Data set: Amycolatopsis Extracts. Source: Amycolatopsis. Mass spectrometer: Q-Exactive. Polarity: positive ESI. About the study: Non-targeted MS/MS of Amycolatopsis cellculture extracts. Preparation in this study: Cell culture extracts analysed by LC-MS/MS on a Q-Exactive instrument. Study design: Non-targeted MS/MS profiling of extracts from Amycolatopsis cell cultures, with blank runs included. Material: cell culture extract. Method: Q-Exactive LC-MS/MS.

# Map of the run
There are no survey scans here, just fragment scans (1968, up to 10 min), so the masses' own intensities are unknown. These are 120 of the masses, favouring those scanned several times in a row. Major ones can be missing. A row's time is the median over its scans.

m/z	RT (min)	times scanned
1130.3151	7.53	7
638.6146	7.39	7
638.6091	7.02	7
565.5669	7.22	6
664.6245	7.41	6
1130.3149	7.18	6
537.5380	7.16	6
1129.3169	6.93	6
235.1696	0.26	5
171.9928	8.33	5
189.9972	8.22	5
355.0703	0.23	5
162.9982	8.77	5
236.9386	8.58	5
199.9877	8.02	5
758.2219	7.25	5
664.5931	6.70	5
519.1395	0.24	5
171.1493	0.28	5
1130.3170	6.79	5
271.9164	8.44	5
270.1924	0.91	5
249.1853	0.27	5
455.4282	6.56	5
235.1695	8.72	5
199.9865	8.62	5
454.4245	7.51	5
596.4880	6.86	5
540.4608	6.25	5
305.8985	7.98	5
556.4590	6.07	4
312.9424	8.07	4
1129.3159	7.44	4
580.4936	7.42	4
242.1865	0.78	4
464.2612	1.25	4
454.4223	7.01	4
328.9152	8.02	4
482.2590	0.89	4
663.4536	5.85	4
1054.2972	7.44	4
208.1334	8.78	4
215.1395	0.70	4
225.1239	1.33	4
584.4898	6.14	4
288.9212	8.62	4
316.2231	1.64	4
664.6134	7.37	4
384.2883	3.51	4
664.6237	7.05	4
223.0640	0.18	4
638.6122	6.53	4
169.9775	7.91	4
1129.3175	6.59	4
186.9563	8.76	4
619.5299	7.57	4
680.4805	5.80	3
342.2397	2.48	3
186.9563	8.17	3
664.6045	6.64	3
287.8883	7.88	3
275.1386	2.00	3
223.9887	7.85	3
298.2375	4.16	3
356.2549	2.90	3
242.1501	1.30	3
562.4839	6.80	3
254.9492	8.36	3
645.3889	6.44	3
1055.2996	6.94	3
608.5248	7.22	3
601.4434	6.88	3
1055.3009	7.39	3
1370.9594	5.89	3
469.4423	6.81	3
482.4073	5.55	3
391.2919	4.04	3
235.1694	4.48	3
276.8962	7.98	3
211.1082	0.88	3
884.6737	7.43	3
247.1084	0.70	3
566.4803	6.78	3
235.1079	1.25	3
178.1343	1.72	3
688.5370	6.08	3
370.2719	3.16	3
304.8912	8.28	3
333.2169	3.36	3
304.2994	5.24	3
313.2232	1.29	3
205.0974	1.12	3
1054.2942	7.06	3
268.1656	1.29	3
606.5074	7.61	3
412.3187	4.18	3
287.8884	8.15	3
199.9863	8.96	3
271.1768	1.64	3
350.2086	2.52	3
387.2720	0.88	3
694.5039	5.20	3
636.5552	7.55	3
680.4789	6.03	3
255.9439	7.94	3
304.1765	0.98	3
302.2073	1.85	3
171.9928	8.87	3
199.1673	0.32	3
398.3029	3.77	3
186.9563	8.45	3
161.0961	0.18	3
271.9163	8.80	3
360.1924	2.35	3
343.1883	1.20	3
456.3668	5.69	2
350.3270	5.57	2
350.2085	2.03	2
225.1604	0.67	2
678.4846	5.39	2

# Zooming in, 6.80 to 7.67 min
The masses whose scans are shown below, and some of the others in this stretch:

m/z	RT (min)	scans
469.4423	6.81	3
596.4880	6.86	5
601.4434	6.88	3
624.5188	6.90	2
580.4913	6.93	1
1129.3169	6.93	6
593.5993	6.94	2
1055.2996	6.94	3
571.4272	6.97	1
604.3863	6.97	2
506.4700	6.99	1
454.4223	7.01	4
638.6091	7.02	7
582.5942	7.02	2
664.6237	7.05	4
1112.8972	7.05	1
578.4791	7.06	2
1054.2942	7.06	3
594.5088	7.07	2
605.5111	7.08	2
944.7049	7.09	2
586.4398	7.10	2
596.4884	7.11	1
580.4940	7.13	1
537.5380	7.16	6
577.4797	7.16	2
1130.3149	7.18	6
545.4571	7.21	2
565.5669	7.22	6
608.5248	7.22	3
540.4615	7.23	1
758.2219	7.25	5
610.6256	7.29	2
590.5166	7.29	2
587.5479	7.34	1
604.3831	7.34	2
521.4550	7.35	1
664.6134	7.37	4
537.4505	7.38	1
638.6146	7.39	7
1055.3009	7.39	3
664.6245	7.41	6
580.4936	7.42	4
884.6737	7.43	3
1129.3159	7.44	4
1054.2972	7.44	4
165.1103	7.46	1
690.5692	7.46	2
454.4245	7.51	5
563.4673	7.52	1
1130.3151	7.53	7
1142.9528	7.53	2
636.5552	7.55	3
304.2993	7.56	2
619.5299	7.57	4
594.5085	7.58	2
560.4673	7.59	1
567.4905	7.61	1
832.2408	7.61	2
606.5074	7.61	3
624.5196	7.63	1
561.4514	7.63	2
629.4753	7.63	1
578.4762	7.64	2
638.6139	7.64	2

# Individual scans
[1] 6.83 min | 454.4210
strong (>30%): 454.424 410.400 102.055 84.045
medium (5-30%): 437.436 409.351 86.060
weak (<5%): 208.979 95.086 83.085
By mass alone: 102.055 C4H8NO2+, 86.060 C4H8NO+, 84.045 C4H6NO+. No confident formula. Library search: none.

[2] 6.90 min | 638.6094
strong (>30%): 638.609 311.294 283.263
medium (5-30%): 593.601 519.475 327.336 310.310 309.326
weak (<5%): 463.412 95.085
Composition C40H80NO4+; not identified further. (p = 0.95).
Peak assignments: 95.085: C7H11+; 283.263: C18H35O2+; 310.310: C20H40NO+; 311.294: C20H39O2+; 638.609: C40H80NO4+ (precursor)

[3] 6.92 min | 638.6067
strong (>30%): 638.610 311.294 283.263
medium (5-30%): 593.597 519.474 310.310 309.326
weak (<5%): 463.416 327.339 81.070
Composition C40H80NO4+; not identified further. (p = 0.95).
Peak assignments: 283.263: C18H35O2+; 310.310: C20H40NO+; 311.294: C20H39O2+; 638.610: C40H80NO4+ (precursor)

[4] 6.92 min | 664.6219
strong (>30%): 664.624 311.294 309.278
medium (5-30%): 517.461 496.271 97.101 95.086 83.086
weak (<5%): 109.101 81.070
C42H82NO4+; most likely C42H82NO4 as [M]+. No structure assigned. This scan alone may not settle the call. (p = 0.82).
Peak assignments: 81.070: C6H9+; 83.086: C6H11+; 95.086: C7H11+; 97.101: C7H13+; 109.101: C8H13+; 309.278: C20H37O2+; 311.294: C20H39O2+; 664.624: C42H82NO4+ (precursor)
Structure candidates for C42H82NO4 [M]+, most likely first: CCCCCCCCC=CCCCCCCCC(=O)OCC[N+](C)(C)CCOC(=O)CCCCCCCCCCCCCCCCC (in silico), p=0.17; other, p=0.83

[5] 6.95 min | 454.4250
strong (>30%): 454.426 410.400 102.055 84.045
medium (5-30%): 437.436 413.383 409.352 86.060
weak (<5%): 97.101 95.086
Ranked ion formulas (unconfirmed): C28H56NO3+, score 0.84. If right, neutral C28H55NO3, [M+H]+. Assuming C28H56NO3+: assigned ions: 410.400 C26H52NO2+, 102.055 C4H8NO2+, 97.101 C7H13+, 86.060 C4H8NO+, 84.045 C4H6NO+. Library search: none.

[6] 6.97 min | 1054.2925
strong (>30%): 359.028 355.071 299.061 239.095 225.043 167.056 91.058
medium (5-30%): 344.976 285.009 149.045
Reads as siloxane background ion. (p = 0.95)

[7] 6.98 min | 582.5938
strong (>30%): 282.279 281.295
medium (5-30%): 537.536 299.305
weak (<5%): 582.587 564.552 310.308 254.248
[M+NH4]+ of C36H72N2O2; a weak lead is N-[2-(hexadecanoylamino)ethyl]octadecanamide, CCCCCCCCCCCCCCCCCC(=O)NCCNC(=O)CCCCCCCCCCCCCCC or something close to it. (p = 0.65).
Peak assignments: 281.295: C18H37N2+; 282.279: C18H36NO+; 299.305: C18H39N2O+; 537.536: C34H69N2O2+ loss of C2H7N; 582.587: C36H76N3O2+ (precursor)

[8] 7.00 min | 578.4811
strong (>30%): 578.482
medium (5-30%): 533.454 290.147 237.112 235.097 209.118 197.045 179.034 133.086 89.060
Tentative composition C35H64NO5+. This scan alone may not settle the call. (p = 0.82).
Peak assignments: 179.034: C9H7O4+; 197.045: C9H9O5+; 209.118: C12H17O3+; 235.097: C13H15O4+; 237.112: C13H17O4+; 578.482: C35H64NO5+ (precursor)

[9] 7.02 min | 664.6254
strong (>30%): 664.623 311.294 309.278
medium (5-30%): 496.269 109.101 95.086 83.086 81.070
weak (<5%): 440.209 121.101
C42H82NO4+; most likely C42H82NO4 as [M]+. No structure assigned. (p = 0.76).
Peak assignments: 81.070: C6H9+; 83.086: C6H11+; 95.086: C7H11+; 109.101: C8H13+; 309.278: C20H37O2+; 311.294: C20H39O2+; 664.623: C42H82NO4+ (precursor)
Structure candidates for C42H82NO4 [M]+, most likely first: CCCCCCCCC=CCCCCCCCC(=O)OCC[N+](C)(C)CCOC(=O)CCCCCCCCCCCCCCCCC (in silico), p=0.19; other, p=0.81

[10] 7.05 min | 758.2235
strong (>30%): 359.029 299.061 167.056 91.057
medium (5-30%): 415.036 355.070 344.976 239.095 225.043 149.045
Reads as siloxane background ion. (p = 0.95)

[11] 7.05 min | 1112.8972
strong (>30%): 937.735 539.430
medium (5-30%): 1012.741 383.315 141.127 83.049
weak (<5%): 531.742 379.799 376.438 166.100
C64H122NO13+; most likely C64H118O13 as [M+NH4]+. No structure assigned. (p = 0.79). Class: Carboxylic acids and derivatives.
Peak assignments: 83.049: C5H7O+; 141.127: C9H17O+; 383.315: C23H43O4+; 937.735: C55H101O11+
Structure candidates for C64H118O13 [M+NH4]+, most likely first: CCCCCCCCC(=O)OCC(COCC(COC(=O)CCCCCCCC)(COC(=O)CCCCCCCC)COC(=O)CCCCCCCC)(COC(=O)CCCCCCCC)COC(=O)CCCCCCCC, p=0.35; CC(C)CCCCCC(=O)OCC(COCC(COC(=O)CCCCCC(C)C)(COC(=O)CCCCCC(C)C)COC(=O)CCCCCC(C)C)(COC(=O)CCCCCC(C)C)COC(=O)CCCCCC(C)C, p=0.26; CC(CC(=O)OCC(COCC(COC(=O)CC(C)CC(C)(C)C)(COC(=O)CC(C)CC(C)(C)C)COC(=O)CC(C)CC(C)(C)C)(COC(=O)CC(C)CC(C)(C)C)COC(=O)CC(C)CC(C)(C)C)CC(C)(C)C, p=0.06; other, p=0.33

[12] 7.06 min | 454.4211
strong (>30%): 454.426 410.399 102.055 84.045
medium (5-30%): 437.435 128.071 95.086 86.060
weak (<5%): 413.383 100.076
By mass alone: 128.071 C6H10NO2+, 102.055 C4H8NO2+, 95.086 C7H11+, 86.060 C4H8NO+, 84.045 C4H6NO+. No confident formula. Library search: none.

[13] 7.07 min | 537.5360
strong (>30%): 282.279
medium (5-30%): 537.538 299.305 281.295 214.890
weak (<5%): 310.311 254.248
Likely N-[2-(hexadecanoylamino)ethyl]hexadecanamide, CCCCCCCCCCCCCCCC(=O)NCCNC(=O)CCCCCCCCCCCCCCC or a close isomer (C34H68N2O2, [M+H]+). (p = 0.73). Class: Fatty Acyls.
Peak assignments: 281.295: C18H37N2+; 282.279: C18H36NO+; 299.305: C18H39N2O+; 537.538: C34H69N2O2+ (precursor)

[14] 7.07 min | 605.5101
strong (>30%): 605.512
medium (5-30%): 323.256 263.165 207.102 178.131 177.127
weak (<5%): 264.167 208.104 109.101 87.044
Tentative composition C36H70NaO5+. Another ion of the same compound would help confirm this. (p = 0.61).
Peak assignments: 87.044: C4H7O2+; 109.101: C8H13+; 177.127: C12H17O+; 323.256: C18H36NaO3+; 605.512: C36H70NaO5+ (precursor)

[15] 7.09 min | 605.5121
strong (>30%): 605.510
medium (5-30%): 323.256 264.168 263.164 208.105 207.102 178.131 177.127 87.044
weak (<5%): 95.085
C36H70NaO5+; most likely C36H70O5 as [M+Na]+. No structure assigned. Another ion of the same compound would help confirm this. (p = 0.79).
Peak assignments: 87.044: C4H7O2+; 95.085: C7H11+; 177.127: C12H17O+; 323.256: C18H36NaO3+; 605.510: C36H70NaO5+ (precursor)

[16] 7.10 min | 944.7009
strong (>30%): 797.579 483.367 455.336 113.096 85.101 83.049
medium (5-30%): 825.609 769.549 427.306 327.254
Tentative composition C52H98NO13+. (p = 0.61).
Peak assignments: 83.049: C5H7O+; 85.101: C6H13+; 113.096: C7H13O+; 327.254: C19H35O4+; 427.306: C24H43O6+; 455.336: C26H47O6+; 483.367: C28H51O6+; 769.549: C43H77O11+; 797.579: C45H81O11+; 825.609: C47H85O11+
Structure candidates for C52H94O13 [M+NH4]+, most likely first: CCCCCCC(=O)OCC(COCC(COC(=O)CCCCCC)(COC(=O)CCCCCC)COC(=O)CCCCCC)(COC(=O)CCCCCC)COC(=O)CCCCCC, p=0.13; other, p=0.87

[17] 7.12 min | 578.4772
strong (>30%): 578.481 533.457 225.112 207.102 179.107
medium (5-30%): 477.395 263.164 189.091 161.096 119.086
C35H64NO5+; most likely C35H60O5 as [M+NH4]+. No structure assigned. This scan alone may not settle the call. (p = 0.79).
Peak assignments: 119.086: C9H11+; 161.096: C11H13O+; 179.107: C11H15O2+; 189.091: C12H13O2+; 207.102: C12H15O3+; 225.112: C12H17O4+; 263.164: C16H23O3+; 477.395: C30H53O4+; 533.457: C34H61O4+ loss of CH3NO; 578.481: C35H64NO5+ (precursor)

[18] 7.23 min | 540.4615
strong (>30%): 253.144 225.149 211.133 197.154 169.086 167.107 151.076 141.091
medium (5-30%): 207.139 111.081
Tentative composition C30H63NNaO5+. Another ion of the same compound would help confirm this. (p = 0.61).
Peak assignments: 111.081: C7H11O+; 141.091: C8H13O2+; 151.076: C9H11O2+; 167.107: C10H15O2+; 169.086: C9H13O3+; 197.154: C12H21O2+; 207.139: C13H19O2+; 211.133: C12H19O3+; 225.149: C13H21O3+

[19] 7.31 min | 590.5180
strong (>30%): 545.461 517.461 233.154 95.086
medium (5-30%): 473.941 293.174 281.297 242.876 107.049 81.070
Losses from the precursor: C2H7N to 545.461. By mass alone: 95.086 C7H11+, 81.070 C6H9+. No confident formula. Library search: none.

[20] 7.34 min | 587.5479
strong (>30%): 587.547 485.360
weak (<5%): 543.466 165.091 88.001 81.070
Composition C36H72N2NaO2+; not identified further. Another ion of the same compound would help confirm this.

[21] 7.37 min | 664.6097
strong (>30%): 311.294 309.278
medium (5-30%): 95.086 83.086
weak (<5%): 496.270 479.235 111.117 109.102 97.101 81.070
By mass alone: 95.086 C7H11+, 83.086 C6H11+. No confident formula. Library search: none.

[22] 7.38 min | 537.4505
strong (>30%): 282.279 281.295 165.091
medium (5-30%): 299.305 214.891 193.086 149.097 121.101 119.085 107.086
Tentative composition C33H61O5+. Another ion of the same compound would help confirm this. Some main peaks are unassigned, so the spectrum may be mixed.

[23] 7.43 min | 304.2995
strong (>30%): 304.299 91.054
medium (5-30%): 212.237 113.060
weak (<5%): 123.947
[M]+ of C21H38N; a weak lead is Benzododecinium, CCCCCCCCCCCC[N+](C)(C)Cc1ccccc1 or something close to it. (p = 0.66). Class: Benzene and substituted derivatives.
Peak assignments: 91.054: C7H7+; 212.237: C14H30N+ loss of C7H8; 304.299: C21H38N+ (precursor)

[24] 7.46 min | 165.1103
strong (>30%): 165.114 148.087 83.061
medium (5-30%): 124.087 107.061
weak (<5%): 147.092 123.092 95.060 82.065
The ion at 83.061 would be the monomer if this is a proton-bound dimer. By mass alone: 83.061 C4H7N2+. No confident formula. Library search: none.

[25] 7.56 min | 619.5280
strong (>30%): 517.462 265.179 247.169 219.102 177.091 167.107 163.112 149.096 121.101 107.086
Tentative composition C39H71O5+. Another ion of the same compound would help confirm this. (p = 0.70).
Peak assignments: 107.086: C8H11+; 121.101: C9H13+; 149.096: C10H13O+; 163.112: C11H15O+; 167.107: C10H15O2+; 177.091: C11H13O2+; 219.102: C13H15O3+; 247.169: C16H23O2+; 265.179: C16H25O3+; 517.462: C34H61O3+

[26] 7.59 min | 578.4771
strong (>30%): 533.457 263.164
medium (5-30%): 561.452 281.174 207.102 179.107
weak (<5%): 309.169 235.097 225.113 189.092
C35H64NO5+; most likely C35H60O5 as [M+NH4]+. No structure assigned. (p = 0.81).
Peak assignments: 179.107: C11H15O2+; 207.102: C12H15O3+; 235.097: C13H15O4+; 263.164: C16H23O3+; 281.174: C16H25O4+; 533.457: C34H61O4+ loss of CH3NO; 561.452: C35H61O5+ loss of NH3

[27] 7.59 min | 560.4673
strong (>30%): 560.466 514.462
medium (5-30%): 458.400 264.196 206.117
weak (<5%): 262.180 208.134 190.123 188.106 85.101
Tentative composition C35H62NO4+. (p = 0.87).
Peak assignments: 206.117: C12H16NO2+; 262.180: C16H24NO2+; 264.196: C16H26NO2+; 458.400: C30H52NO2+; 514.462: C34H60NO2+ loss of CH2O2; 560.466: C35H62NO4+ (precursor)

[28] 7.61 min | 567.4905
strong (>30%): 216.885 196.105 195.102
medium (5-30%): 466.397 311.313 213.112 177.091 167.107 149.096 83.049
By mass alone: 149.096 C10H13O+, 83.049 C5H7O+. No confident formula. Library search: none.

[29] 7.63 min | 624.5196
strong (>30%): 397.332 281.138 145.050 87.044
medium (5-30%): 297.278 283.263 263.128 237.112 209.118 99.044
Tentative composition C37H70NO6+. (p = 0.85). Class: Fatty Acyls.
Peak assignments: 87.044: C4H7O2+; 99.044: C5H7O2+; 145.050: C6H9O4+; 209.118: C12H17O3+; 237.112: C13H17O4+; 263.128: C15H19O4+; 281.138: C15H21O5+; 283.263: C18H35O2+; 297.278: C19H37O2+; 397.332: C24H45O4+

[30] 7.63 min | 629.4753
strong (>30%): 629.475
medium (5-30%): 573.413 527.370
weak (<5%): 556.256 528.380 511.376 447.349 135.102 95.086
Tentative composition C37H66NaO6+. (p = 0.69).
Peak assignments: 447.349: C28H47O4+; 511.376: C31H52NaO4+; 527.370: C31H52NaO5+; 573.413: C33H58NaO6+ loss of C4H8; 629.475: C37H66NaO6+ (precursor)
Structure candidates for C37H66O6 [M+Na]+, most likely first: Membranacin, CCCCCCCCCCC(O)C1CCC(C2CCC(C(O)CCCCCCCCCCCCC3=CC(C)OC3=O)O2)O1, p=0.12; Reticulatacin-10-one, CCCCCCCCCCCCC(O)C1CCC(C(O)CCCCCCC(=O)CCCCCCCC2=CC(C)OC2=O)O1, p=0.03; rollidecin D, CCCCCCCCCCCCC(O)C1CCC(C2CCC(CCCCCCCCCC(O)CC3=CC(C)OC3=O)O2)O1, p=0.03; other, p=0.82

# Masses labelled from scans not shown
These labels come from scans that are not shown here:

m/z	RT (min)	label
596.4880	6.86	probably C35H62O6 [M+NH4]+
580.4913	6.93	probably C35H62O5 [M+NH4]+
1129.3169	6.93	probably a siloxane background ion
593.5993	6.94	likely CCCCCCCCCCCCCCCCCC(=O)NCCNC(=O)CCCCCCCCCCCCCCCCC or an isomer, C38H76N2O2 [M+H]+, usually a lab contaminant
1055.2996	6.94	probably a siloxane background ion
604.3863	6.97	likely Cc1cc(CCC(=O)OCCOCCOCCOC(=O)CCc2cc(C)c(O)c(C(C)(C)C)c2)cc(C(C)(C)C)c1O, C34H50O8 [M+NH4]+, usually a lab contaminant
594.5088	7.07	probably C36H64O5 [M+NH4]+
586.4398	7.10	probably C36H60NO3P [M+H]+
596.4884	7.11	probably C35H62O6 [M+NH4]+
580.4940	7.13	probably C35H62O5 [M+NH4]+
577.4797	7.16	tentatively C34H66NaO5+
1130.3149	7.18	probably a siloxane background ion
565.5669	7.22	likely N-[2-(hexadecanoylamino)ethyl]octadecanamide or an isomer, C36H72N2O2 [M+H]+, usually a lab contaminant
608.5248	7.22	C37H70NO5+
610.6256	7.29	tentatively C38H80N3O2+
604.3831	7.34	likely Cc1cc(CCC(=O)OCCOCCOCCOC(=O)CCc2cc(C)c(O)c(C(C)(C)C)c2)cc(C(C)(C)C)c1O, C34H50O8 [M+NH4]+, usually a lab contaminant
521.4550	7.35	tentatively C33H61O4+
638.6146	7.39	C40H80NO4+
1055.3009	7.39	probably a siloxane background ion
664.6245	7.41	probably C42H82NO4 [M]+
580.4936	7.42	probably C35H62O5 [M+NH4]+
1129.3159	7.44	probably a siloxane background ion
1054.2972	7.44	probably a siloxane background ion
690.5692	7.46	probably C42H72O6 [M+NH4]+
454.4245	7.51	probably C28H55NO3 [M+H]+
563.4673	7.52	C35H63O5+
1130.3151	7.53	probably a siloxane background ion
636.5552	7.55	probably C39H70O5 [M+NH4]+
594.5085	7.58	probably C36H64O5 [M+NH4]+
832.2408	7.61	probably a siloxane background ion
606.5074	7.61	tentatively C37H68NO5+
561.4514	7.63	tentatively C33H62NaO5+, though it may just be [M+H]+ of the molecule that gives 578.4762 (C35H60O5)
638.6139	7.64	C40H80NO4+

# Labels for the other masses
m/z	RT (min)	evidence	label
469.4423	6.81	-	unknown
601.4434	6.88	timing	probably [M+Na]+ of the molecule that gives 596.4880 (C35H62O6)
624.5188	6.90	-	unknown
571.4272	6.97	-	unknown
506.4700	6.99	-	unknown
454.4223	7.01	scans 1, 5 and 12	unknown
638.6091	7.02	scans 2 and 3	C40H80NO4+
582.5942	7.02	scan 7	tentatively N-[2-(hexadecanoylamino)ethyl]octadecanamide or an isomer, C36H72N2O2 [M+NH4]+, usually a lab contaminant
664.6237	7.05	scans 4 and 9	probably C42H82NO4 [M]+
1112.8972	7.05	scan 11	probably C64H118O13 [M+NH4]+
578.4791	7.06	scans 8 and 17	probably C35H60O5 [M+NH4]+
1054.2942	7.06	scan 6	probably a siloxane background ion
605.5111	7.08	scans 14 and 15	probably C36H70O5 [M+Na]+
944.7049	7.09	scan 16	tentatively C52H98NO13+
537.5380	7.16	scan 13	likely N-[2-(hexadecanoylamino)ethyl]hexadecanamide or an isomer, C34H68N2O2 [M+H]+, usually a lab contaminant
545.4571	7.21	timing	probably [M+H-H2O]+ of the molecule that gives 580.4940 (C35H62O5)
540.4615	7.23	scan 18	tentatively C30H63NNaO5+
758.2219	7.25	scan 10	probably a siloxane background ion
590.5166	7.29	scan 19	unknown
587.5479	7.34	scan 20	probably C36H72N2NaO2+
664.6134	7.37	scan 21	unknown
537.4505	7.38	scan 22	tentatively C33H61O5+ (the spectrum may be mixed)
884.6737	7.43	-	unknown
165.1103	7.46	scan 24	unknown
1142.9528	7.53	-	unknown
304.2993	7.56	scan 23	tentatively Benzododecinium or an isomer, C21H38N [M]+, usually a lab contaminant
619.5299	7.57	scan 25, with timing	probably [M+H]+ of the molecule that gives 636.5552 (C39H70O5)
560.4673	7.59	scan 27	tentatively C35H62NO4+
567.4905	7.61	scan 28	unknown
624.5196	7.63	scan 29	tentatively C37H70NO6+
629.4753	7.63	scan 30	tentatively C37H66NaO6+
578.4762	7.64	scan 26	probably C35H60O5 [M+NH4]+

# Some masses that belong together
- At 6.86 min, 2 masses probably come from one molecule, C35H62O6: 596.4880 [M+NH4]+ and 601.4434 [M+Na]+.
- At 7.13 min, 2 masses probably come from one molecule, C35H62O5: 580.4940 [M+NH4]+ and 545.4571 [M+H-H2O]+.
- At 7.55 min, 2 masses probably come from one molecule, C39H70O5: 636.5552 [M+NH4]+ and 619.5299 [M+H]+.